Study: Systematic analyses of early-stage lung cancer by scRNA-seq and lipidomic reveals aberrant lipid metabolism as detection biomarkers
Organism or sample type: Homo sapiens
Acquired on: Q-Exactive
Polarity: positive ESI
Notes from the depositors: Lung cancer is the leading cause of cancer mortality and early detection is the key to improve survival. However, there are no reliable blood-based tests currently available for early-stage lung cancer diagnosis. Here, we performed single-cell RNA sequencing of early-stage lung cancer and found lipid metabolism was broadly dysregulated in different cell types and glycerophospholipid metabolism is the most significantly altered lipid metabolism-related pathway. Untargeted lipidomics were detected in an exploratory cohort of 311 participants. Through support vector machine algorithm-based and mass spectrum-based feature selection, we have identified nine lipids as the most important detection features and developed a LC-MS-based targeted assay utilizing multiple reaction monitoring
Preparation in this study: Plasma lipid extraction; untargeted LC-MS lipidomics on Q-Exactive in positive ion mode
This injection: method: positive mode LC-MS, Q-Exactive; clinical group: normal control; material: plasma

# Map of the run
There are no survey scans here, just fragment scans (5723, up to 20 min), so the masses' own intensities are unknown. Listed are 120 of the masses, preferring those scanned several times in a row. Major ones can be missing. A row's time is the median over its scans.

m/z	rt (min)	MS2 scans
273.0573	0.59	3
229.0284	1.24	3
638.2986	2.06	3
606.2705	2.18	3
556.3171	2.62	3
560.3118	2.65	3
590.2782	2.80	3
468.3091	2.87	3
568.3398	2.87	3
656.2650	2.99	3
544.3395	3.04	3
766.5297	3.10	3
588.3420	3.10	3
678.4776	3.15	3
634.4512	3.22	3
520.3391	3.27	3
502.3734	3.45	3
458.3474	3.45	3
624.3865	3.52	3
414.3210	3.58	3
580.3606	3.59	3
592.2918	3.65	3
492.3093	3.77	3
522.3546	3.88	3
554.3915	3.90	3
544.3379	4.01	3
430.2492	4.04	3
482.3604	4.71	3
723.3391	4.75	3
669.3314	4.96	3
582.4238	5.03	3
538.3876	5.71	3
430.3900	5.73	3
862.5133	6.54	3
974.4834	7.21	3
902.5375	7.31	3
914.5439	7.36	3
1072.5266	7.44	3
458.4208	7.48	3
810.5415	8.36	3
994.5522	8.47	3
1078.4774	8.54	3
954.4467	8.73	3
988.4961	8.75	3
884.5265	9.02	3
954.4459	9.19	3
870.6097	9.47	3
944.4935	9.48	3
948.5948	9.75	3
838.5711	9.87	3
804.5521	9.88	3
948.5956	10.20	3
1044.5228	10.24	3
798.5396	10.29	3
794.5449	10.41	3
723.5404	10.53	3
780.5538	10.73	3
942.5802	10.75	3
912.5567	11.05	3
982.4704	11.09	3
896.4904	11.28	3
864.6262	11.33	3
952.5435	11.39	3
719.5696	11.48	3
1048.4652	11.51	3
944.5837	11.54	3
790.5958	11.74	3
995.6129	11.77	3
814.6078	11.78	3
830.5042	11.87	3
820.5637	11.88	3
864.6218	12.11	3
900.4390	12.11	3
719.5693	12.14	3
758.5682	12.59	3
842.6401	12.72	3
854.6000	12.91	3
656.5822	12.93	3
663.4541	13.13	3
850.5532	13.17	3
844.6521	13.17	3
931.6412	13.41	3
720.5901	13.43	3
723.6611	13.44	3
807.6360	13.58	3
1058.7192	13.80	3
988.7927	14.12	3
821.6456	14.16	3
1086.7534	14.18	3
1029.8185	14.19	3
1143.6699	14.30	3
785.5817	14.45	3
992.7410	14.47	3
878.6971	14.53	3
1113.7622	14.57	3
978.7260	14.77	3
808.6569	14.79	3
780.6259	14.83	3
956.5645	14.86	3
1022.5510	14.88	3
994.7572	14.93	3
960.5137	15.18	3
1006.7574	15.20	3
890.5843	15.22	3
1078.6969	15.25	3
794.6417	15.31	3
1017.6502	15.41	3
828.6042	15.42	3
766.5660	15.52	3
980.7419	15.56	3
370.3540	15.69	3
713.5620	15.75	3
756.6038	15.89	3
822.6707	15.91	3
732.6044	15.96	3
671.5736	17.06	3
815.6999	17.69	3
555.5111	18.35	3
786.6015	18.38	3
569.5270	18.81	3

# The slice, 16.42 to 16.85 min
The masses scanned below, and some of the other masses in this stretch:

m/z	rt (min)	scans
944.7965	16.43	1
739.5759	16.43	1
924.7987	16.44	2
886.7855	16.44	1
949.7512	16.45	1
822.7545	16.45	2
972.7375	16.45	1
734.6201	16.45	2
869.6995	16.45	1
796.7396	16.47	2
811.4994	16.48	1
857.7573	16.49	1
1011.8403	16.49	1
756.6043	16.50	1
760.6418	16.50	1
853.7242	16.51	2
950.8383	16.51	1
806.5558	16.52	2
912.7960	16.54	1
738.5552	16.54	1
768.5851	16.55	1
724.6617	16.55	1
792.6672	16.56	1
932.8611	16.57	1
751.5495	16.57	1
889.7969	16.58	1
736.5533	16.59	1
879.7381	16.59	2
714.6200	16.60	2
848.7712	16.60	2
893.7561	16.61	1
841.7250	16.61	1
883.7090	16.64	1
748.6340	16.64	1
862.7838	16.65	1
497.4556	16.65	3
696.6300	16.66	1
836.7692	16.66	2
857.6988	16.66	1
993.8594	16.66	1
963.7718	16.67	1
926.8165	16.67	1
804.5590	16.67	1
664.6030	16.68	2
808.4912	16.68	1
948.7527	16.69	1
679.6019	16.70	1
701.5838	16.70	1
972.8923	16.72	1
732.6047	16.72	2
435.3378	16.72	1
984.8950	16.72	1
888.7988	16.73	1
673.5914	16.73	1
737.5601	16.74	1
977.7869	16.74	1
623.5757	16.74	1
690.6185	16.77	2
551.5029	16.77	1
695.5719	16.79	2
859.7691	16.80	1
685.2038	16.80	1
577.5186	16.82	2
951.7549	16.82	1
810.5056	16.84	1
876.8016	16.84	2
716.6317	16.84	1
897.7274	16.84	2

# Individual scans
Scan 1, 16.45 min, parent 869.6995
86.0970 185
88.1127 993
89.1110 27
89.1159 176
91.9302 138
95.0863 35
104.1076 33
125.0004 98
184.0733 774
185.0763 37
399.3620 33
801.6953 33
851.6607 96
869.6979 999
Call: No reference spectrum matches. Formula: undetermined. Small ions: 88.1127 C5H14N+, 86.0970 C5H12N+.

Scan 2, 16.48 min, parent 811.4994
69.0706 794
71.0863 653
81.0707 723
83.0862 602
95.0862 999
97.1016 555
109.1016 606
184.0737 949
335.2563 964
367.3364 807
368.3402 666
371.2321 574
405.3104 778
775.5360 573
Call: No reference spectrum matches. Formula: undetermined. Small ions: 109.1016 C8H13+, 97.1016 C7H13+, 95.0862 C7H11+, 83.0862 C6H11+, 81.0707 C6H9+, 71.0863 C5H11+, 69.0706 C5H9+.

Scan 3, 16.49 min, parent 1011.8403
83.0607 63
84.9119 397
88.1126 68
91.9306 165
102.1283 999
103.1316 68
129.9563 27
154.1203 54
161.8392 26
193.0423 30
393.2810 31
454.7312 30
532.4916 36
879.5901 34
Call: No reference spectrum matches. Formula: undetermined. Small ions: 102.1283 C6H16N+, 88.1126 C5H14N+, 83.0607 C4H7N2+.

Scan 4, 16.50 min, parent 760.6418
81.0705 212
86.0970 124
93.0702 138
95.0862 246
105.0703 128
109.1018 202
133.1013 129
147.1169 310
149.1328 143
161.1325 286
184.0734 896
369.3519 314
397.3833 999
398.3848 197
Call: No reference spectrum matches. Formula: undetermined. Small ions: 161.1325 C12H17+, 149.1328 C11H17+, 147.1169 C11H15+, 133.1013 C10H13+, 109.1018 C8H13+, 105.0703 C8H9+, 95.0862 C7H11+, 93.0702 C7H9+, 86.0970 C5H12N+, 81.0705 C6H9+.

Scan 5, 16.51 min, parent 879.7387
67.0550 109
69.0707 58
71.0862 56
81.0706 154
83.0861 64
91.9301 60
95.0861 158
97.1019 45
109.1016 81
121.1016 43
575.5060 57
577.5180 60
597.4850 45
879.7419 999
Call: Ion C55H100NaO6+, likely [M+Na]+ of C55H100O6; structure open. Confidence 0.89. Class: Glycerolipids.
Peak assignments:
  m/z 879.7419 C55H100NaO6+ (precursor)
  m/z 597.4850 C37H66NaO4+
  m/z 121.1016 C9H13+
  m/z 109.1016 C8H13+
  m/z 97.1019 C7H13+
  m/z 95.0861 C7H11+
  m/z 83.0861 C6H11+
  m/z 81.0706 C6H9+
  m/z 71.0862 C5H11+
  m/z 69.0707 C5H9+
  m/z 67.0550 C5H7+

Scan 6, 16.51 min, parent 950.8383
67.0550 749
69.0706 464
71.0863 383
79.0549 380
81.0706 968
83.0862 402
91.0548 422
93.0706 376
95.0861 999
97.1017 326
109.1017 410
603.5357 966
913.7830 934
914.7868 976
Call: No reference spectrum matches. Formula: undetermined. Small ions: 109.1017 C8H13+, 97.1017 C7H13+, 95.0861 C7H11+, 93.0706 C7H9+, 91.0548 C7H7+, 83.0862 C6H11+, 81.0706 C6H9+, 79.0549 C6H7+, 71.0863 C5H11+, 69.0706 C5H9+, 67.0550 C5H7+. Commonly read as 91.0548 (benzyl or tropylium), though other structures fit.

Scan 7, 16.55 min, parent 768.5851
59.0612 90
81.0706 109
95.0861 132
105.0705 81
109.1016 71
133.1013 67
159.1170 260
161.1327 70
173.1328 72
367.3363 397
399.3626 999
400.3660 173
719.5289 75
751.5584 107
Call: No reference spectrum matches. Formula: undetermined. Losses from the precursor: NH3 to 751.5584. Small ions: 173.1328 C13H17+, 161.1327 C12H17+, 159.1170 C12H15+, 133.1013 C10H13+, 109.1016 C8H13+, 105.0705 C8H9+, 95.0861 C7H11+, 81.0706 C6H9+, 59.0612 C2H7N2+.

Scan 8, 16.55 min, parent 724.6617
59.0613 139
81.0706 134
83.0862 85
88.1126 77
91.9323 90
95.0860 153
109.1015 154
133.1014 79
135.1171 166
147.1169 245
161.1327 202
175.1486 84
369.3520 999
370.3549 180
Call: A weak lead: CE 21:2;O, C48H82O3, [M+NH4]+. Confidence 0.80.
Peak assignments:
  m/z 369.3520 C27H45+
  m/z 175.1486 C13H19+
  m/z 161.1327 C12H17+
  m/z 147.1169 C11H15+
  m/z 135.1171 C10H15+
  m/z 133.1014 C10H13+
  m/z 109.1015 C8H13+
  m/z 95.0860 C7H11+
  m/z 83.0862 C6H11+
  m/z 81.0706 C6H9+

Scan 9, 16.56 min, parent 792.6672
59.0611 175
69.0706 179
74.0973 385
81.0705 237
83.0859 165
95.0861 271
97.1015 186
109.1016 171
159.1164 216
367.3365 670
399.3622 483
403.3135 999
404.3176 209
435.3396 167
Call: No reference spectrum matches. Formula: undetermined. Small ions: 109.1016 C8H13+, 97.1015 C7H13+, 95.0861 C7H11+, 83.0859 C6H11+, 81.0705 C6H9+, 74.0973 C4H12N+, 69.0706 C5H9+, 59.0611 C2H7N2+.

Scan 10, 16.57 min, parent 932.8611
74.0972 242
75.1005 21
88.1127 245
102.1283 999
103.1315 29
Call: Tentative composition C59H114NO6+. Confidence 0.80.

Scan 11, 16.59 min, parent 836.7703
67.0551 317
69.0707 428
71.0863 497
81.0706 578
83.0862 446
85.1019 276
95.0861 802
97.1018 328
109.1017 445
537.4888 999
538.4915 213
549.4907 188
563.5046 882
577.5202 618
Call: Lipid: TG 49:1 (C52H98O6, [M+NH4]+). Sum composition; the individual chains are not resolved.
Peak assignments:
  m/z 577.5202 C37H69O4+
  m/z 563.5046 C36H67O4+
  m/z 549.4907 C35H65O4+
  m/z 537.4888 C34H65O4+
  m/z 109.1017 C8H13+
  m/z 97.1018 C7H13+
  m/z 95.0861 C7H11+
  m/z 85.1019 C6H13+
  m/z 83.0862 C6H11+
  m/z 81.0706 C6H9+
  m/z 71.0863 C5H11+
  m/z 69.0707 C5H9+
  m/z 67.0551 C5H7+

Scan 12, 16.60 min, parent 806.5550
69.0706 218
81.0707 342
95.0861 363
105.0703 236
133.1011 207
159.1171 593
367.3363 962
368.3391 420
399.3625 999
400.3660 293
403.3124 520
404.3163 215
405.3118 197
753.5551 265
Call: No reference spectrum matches. Formula: undetermined. Small ions: 159.1171 C12H15+, 133.1011 C10H13+, 105.0703 C8H9+, 95.0861 C7H11+, 81.0707 C6H9+, 69.0706 C5H9+.

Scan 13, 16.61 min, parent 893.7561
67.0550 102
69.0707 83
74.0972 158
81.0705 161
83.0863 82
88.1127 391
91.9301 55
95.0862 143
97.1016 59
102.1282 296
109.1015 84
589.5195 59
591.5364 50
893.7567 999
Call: Ion formula C56H102NaO6+; adduct and structure open. Confidence 0.94. Class: Glycerolipids.
Peak assignments:
  m/z 893.7567 C56H102NaO6+ (precursor)
  m/z 109.1015 C8H13+
  m/z 97.1016 C7H13+
  m/z 95.0862 C7H11+
  m/z 83.0863 C6H11+
  m/z 81.0705 C6H9+
  m/z 69.0707 C5H9+
  m/z 67.0550 C5H7+

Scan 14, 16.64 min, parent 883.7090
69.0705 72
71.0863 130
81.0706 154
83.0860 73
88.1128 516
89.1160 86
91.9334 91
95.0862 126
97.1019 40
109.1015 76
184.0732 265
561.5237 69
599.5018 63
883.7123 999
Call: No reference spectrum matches. Formula: undetermined. Small ions: 109.1015 C8H13+, 97.1019 C7H13+, 95.0862 C7H11+, 88.1128 C5H14N+, 83.0860 C6H11+, 81.0706 C6H9+, 71.0863 C5H11+, 69.0705 C5H9+.

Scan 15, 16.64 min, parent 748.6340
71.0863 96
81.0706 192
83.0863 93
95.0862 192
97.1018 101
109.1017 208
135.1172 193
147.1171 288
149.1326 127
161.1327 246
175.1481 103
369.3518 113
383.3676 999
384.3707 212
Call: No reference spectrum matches. Formula: undetermined. Small ions: 161.1327 C12H17+, 149.1326 C11H17+, 147.1171 C11H15+, 135.1172 C10H15+, 109.1017 C8H13+, 97.1018 C7H13+, 95.0862 C7H11+, 83.0863 C6H11+, 81.0706 C6H9+, 71.0863 C5H11+.

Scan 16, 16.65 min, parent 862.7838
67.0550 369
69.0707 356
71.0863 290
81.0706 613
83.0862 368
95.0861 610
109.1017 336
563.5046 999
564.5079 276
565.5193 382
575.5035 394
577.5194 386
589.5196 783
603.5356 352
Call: Lipid: TG 51:2 (C54H100O6, [M+NH4]+).
Peak assignments:
  m/z 603.5356 C39H71O4+
  m/z 589.5196 C38H69O4+
  m/z 577.5194 C37H69O4+
  m/z 575.5035 C37H67O4+
  m/z 565.5193 C36H69O4+
  m/z 563.5046 C36H67O4+
  m/z 109.1017 C8H13+
  m/z 95.0861 C7H11+
  m/z 83.0862 C6H11+
  m/z 81.0706 C6H9+
  m/z 71.0863 C5H11+
  m/z 69.0707 C5H9+
  m/z 67.0550 C5H7+

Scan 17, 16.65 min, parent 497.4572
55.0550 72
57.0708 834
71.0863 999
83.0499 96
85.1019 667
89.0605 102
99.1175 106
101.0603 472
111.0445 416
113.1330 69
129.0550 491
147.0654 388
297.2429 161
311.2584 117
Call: Ion formula C31H61O4+; adduct and structure open. Confidence 0.92. Class: Fatty Acyls. A better scan would help confirm this.
Peak assignments:
  m/z 311.2584 C19H35O3+
  m/z 297.2429 C18H33O3+
  m/z 147.0654 C6H11O4+
  m/z 129.0550 C6H9O3+
  m/z 113.1330 C8H17+
  m/z 111.0445 C6H7O2+
  m/z 101.0603 C5H9O2+
  m/z 99.1175 C7H15+
  m/z 85.1019 C6H13+
  m/z 83.0499 C5H7O+
  m/z 71.0863 C5H11+
  m/z 57.0708 C4H9+
  m/z 55.0550 C4H7+

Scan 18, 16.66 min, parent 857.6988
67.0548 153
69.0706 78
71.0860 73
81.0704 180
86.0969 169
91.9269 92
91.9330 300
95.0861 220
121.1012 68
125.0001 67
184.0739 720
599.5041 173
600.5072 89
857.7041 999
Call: Comes out with scan 11, and together they fit one molecule, C52H98O6, as [M+NH4]+ there and [M+K]+ here. Without that clue: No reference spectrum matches. Formula: undetermined. Small ions: 121.1012 C9H13+, 95.0861 C7H11+, 86.0969 C5H12N+, 81.0704 C6H9+, 71.0860 C5H11+, 69.0706 C5H9+, 67.0548 C5H7+.

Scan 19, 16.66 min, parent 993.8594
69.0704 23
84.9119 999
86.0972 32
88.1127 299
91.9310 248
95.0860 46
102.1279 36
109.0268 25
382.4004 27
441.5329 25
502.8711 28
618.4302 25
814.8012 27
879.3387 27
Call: Tentative composition C63H113N2O6+. Another ion of the same compound would help confirm this. Some main peaks are unassigned, so the spectrum may be mixed.

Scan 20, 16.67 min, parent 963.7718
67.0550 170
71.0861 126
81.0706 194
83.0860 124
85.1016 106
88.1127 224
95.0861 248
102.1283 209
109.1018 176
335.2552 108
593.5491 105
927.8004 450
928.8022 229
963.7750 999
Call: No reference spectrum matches. Formula: undetermined. Losses from the precursor: HCl to 927.8004. Small ions: 109.1018 C8H13+, 102.1283 C6H16N+, 95.0861 C7H11+, 88.1127 C5H14N+, 85.1016 C6H13+, 83.0860 C6H11+, 81.0706 C6H9+, 71.0861 C5H11+, 67.0550 C5H7+.

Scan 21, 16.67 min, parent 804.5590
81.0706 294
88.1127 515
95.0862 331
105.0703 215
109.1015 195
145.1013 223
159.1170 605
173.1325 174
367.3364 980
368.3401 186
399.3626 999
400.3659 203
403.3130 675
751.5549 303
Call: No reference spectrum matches. Formula: undetermined. Small ions: 159.1170 C12H15+, 145.1013 C11H13+, 109.1015 C8H13+, 105.0703 C8H9+, 95.0862 C7H11+, 88.1127 C5H14N+, 81.0706 C6H9+.

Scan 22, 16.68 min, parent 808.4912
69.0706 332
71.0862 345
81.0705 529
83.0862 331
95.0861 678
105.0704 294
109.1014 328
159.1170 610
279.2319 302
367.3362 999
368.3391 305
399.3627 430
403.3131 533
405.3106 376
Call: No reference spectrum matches. Formula: undetermined. Small ions: 159.1170 C12H15+, 109.1014 C8H13+, 105.0704 C8H9+, 95.0861 C7H11+, 83.0862 C6H11+, 81.0705 C6H9+, 71.0862 C5H11+, 69.0706 C5H9+.

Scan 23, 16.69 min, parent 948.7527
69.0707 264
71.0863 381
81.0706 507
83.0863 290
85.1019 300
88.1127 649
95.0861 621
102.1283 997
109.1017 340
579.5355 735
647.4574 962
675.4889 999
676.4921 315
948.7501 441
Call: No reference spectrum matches. Formula: undetermined. Small ions: 109.1017 C8H13+, 102.1283 C6H16N+, 95.0861 C7H11+, 88.1127 C5H14N+, 85.1019 C6H13+, 83.0863 C6H11+, 81.0706 C6H9+, 71.0863 C5H11+, 69.0707 C5H9+.

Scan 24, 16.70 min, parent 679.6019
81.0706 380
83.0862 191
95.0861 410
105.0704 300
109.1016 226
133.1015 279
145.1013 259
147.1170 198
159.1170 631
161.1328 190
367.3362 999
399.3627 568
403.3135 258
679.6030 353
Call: Tentative composition C46H79O3+. Another ion of the same compound would help confirm this. Confidence 0.83.
Peak assignments:
  m/z 679.6030 C46H79O3+ (precursor)
  m/z 399.3627 C28H47O+
  m/z 367.3362 C27H43+
  m/z 161.1328 C12H17+
  m/z 159.1170 C12H15+
  m/z 147.1170 C11H15+
  m/z 145.1013 C11H13+
  m/z 133.1015 C10H13+
  m/z 109.1016 C8H13+
  m/z 105.0704 C8H9+
  m/z 95.0861 C7H11+
  m/z 83.0862 C6H11+
  m/z 81.0706 C6H9+

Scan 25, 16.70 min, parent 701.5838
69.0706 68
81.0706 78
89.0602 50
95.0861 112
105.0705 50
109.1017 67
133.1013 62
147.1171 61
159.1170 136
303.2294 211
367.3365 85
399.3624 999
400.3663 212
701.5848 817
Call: Tentative composition C46H78NaO3+. Confidence 0.52.
Peak assignments:
  m/z 701.5848 C46H78NaO3+ (precursor)
  m/z 303.2294 C18H32NaO2+
  m/z 159.1170 C12H15+
  m/z 147.1171 C11H15+
  m/z 133.1013 C10H13+
  m/z 109.1017 C8H13+
  m/z 105.0705 C8H9+
  m/z 95.0861 C7H11+
  m/z 81.0706 C6H9+
  m/z 69.0706 C5H9+

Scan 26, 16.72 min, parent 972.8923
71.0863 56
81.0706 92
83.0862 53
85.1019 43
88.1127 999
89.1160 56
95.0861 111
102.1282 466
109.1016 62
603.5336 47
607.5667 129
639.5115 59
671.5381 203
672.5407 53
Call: Tentative composition C62H118NO6+. A better scan would help confirm this. Confidence 0.69.
Peak assignments:
  m/z 607.5667 C39H75O4+
  m/z 603.5336 C39H71O4+
  m/z 109.1016 C8H13+
  m/z 95.0861 C7H11+
  m/z 85.1019 C6H13+
  m/z 83.0862 C6H11+
  m/z 81.0706 C6H9+
  m/z 71.0863 C5H11+

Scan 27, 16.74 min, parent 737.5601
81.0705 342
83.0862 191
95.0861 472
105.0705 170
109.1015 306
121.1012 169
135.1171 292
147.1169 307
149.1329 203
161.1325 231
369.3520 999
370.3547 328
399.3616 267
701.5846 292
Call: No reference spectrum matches. Formula: undetermined. Losses from the precursor: HCl to 701.5846. Small ions: 161.1325 C12H17+, 149.1329 C11H17+, 147.1169 C11H15+, 135.1171 C10H15+, 121.1012 C9H13+, 109.1015 C8H13+, 105.0705 C8H9+, 95.0861 C7H11+, 83.0862 C6H11+, 81.0705 C6H9+.

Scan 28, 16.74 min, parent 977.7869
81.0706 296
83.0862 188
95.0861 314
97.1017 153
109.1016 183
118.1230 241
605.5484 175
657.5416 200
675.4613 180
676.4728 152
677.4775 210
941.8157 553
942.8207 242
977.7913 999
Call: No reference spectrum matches. Formula: undetermined. Losses from the precursor: HCl to 941.8157. Small ions: 118.1230 C6H16NO+, 109.1016 C8H13+, 97.1017 C7H13+, 95.0861 C7H11+, 83.0862 C6H11+, 81.0706 C6H9+.

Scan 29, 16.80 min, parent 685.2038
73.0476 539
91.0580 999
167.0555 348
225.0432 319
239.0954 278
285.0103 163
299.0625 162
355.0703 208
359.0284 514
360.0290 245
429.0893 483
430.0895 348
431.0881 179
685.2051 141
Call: Reads as siloxane background ion. Confidence 0.95.

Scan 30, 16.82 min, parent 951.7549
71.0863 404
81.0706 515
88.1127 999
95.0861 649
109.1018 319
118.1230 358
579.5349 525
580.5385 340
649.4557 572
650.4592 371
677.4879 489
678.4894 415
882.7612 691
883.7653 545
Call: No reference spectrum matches. Formula: undetermined. Small ions: 118.1230 C6H16NO+, 109.1018 C8H13+, 95.0861 C7H11+, 88.1127 C5H14N+, 81.0706 C6H9+, 71.0863 C5H11+.

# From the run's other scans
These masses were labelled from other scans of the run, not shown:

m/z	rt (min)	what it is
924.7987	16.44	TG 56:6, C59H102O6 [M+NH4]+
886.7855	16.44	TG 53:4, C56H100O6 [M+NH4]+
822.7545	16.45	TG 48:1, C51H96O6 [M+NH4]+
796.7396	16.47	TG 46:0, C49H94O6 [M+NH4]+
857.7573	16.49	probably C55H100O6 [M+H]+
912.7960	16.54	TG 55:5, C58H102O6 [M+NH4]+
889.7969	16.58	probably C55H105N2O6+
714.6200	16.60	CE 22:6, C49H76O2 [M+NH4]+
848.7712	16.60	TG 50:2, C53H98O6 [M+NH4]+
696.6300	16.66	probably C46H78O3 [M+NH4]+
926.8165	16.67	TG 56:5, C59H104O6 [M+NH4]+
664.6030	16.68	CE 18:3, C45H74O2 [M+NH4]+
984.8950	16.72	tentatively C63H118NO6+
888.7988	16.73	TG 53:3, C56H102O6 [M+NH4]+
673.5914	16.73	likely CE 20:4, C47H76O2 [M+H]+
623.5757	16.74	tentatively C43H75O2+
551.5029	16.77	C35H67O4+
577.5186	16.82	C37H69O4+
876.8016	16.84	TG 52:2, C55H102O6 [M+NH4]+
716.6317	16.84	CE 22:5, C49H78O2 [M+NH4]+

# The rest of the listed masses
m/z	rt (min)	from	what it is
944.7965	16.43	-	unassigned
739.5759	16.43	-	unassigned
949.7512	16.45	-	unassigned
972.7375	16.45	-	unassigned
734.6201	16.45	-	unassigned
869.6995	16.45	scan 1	unassigned
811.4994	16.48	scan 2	unassigned
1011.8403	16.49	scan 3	unassigned
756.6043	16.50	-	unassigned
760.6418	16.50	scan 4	unassigned
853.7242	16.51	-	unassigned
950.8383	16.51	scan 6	unassigned
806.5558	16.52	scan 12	unassigned
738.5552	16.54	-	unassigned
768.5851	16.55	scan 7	unassigned
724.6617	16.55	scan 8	tentatively CE 21:2;O, C48H82O3 [M+NH4]+
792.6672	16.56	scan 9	unassigned
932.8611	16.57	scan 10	tentatively C59H114NO6+
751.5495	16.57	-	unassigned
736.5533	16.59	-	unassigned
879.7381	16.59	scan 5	probably C55H100O6 [M+Na]+
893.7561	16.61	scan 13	C56H102NaO6+
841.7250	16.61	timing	probably [M+Na]+ of the molecule that gives 836.7692 (TG 49:1)
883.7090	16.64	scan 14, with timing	probably [M+K]+ of the molecule that gives 862.7838 (TG 51:2)
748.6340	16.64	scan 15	unassigned
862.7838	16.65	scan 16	TG 51:2, C54H100O6 [M+NH4]+
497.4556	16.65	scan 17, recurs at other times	probably C31H61O4+ (perhaps background, or a peak's tail)
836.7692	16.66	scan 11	TG 49:1, C52H98O6 [M+NH4]+
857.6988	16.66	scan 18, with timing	probably [M+K]+ of the molecule that gives 836.7692 (TG 49:1)
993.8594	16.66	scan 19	tentatively C63H113N2O6+ (the spectrum may be mixed)
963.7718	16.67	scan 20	unassigned
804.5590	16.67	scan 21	unassigned
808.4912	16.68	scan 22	unassigned
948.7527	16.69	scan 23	unassigned
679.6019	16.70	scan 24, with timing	probably [M+H]+ of the molecule that gives 696.6300 (C46H78O3)
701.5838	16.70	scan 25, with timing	probably [M+Na]+ of the molecule that gives 696.6300 (C46H78O3)
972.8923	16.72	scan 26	tentatively C62H118NO6+
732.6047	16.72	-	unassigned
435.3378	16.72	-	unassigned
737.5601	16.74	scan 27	unassigned
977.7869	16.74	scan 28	unassigned
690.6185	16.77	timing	probably [M+NH4]+ of the molecule that gives 673.5914 (likely CE 20:4)
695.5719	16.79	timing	probably [M+Na]+ of the molecule that gives 673.5914 (likely CE 20:4)
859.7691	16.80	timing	probably [M+H]+ of the molecule that gives 876.8016 (TG 52:2)
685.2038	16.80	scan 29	probably a siloxane background ion
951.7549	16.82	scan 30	unassigned
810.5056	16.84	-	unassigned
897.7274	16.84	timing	probably [M+K]+ of the molecule that gives 876.8016 (TG 52:2)

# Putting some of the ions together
- At 16.65 min, 2 masses probably come from one molecule, TG 51:2 (C54H100O6): 862.7838 [M+NH4]+ and 883.7090 [M+K]+.
- At 16.66 min, 3 masses probably come from one molecule, C46H78O3: 696.6300 [M+NH4]+, 679.6019 [M+H]+ and 701.5838 [M+Na]+.
- At 16.66 min, 3 masses probably come from one molecule, TG 49:1 (C52H98O6): 836.7692 [M+NH4]+, 841.7250 [M+Na]+ and 857.6988 [M+K]+.
- At 16.73 min, 3 masses probably come from one molecule, likely CE 20:4 (C47H76O2): 673.5914 [M+H]+, 695.5719 [M+Na]+ and 690.6185 [M+NH4]+.
- At 16.84 min, 3 masses probably come from one molecule, TG 52:2 (C55H102O6): 876.8016 [M+NH4]+, 859.7691 [M+H]+ and 897.7274 [M+K]+.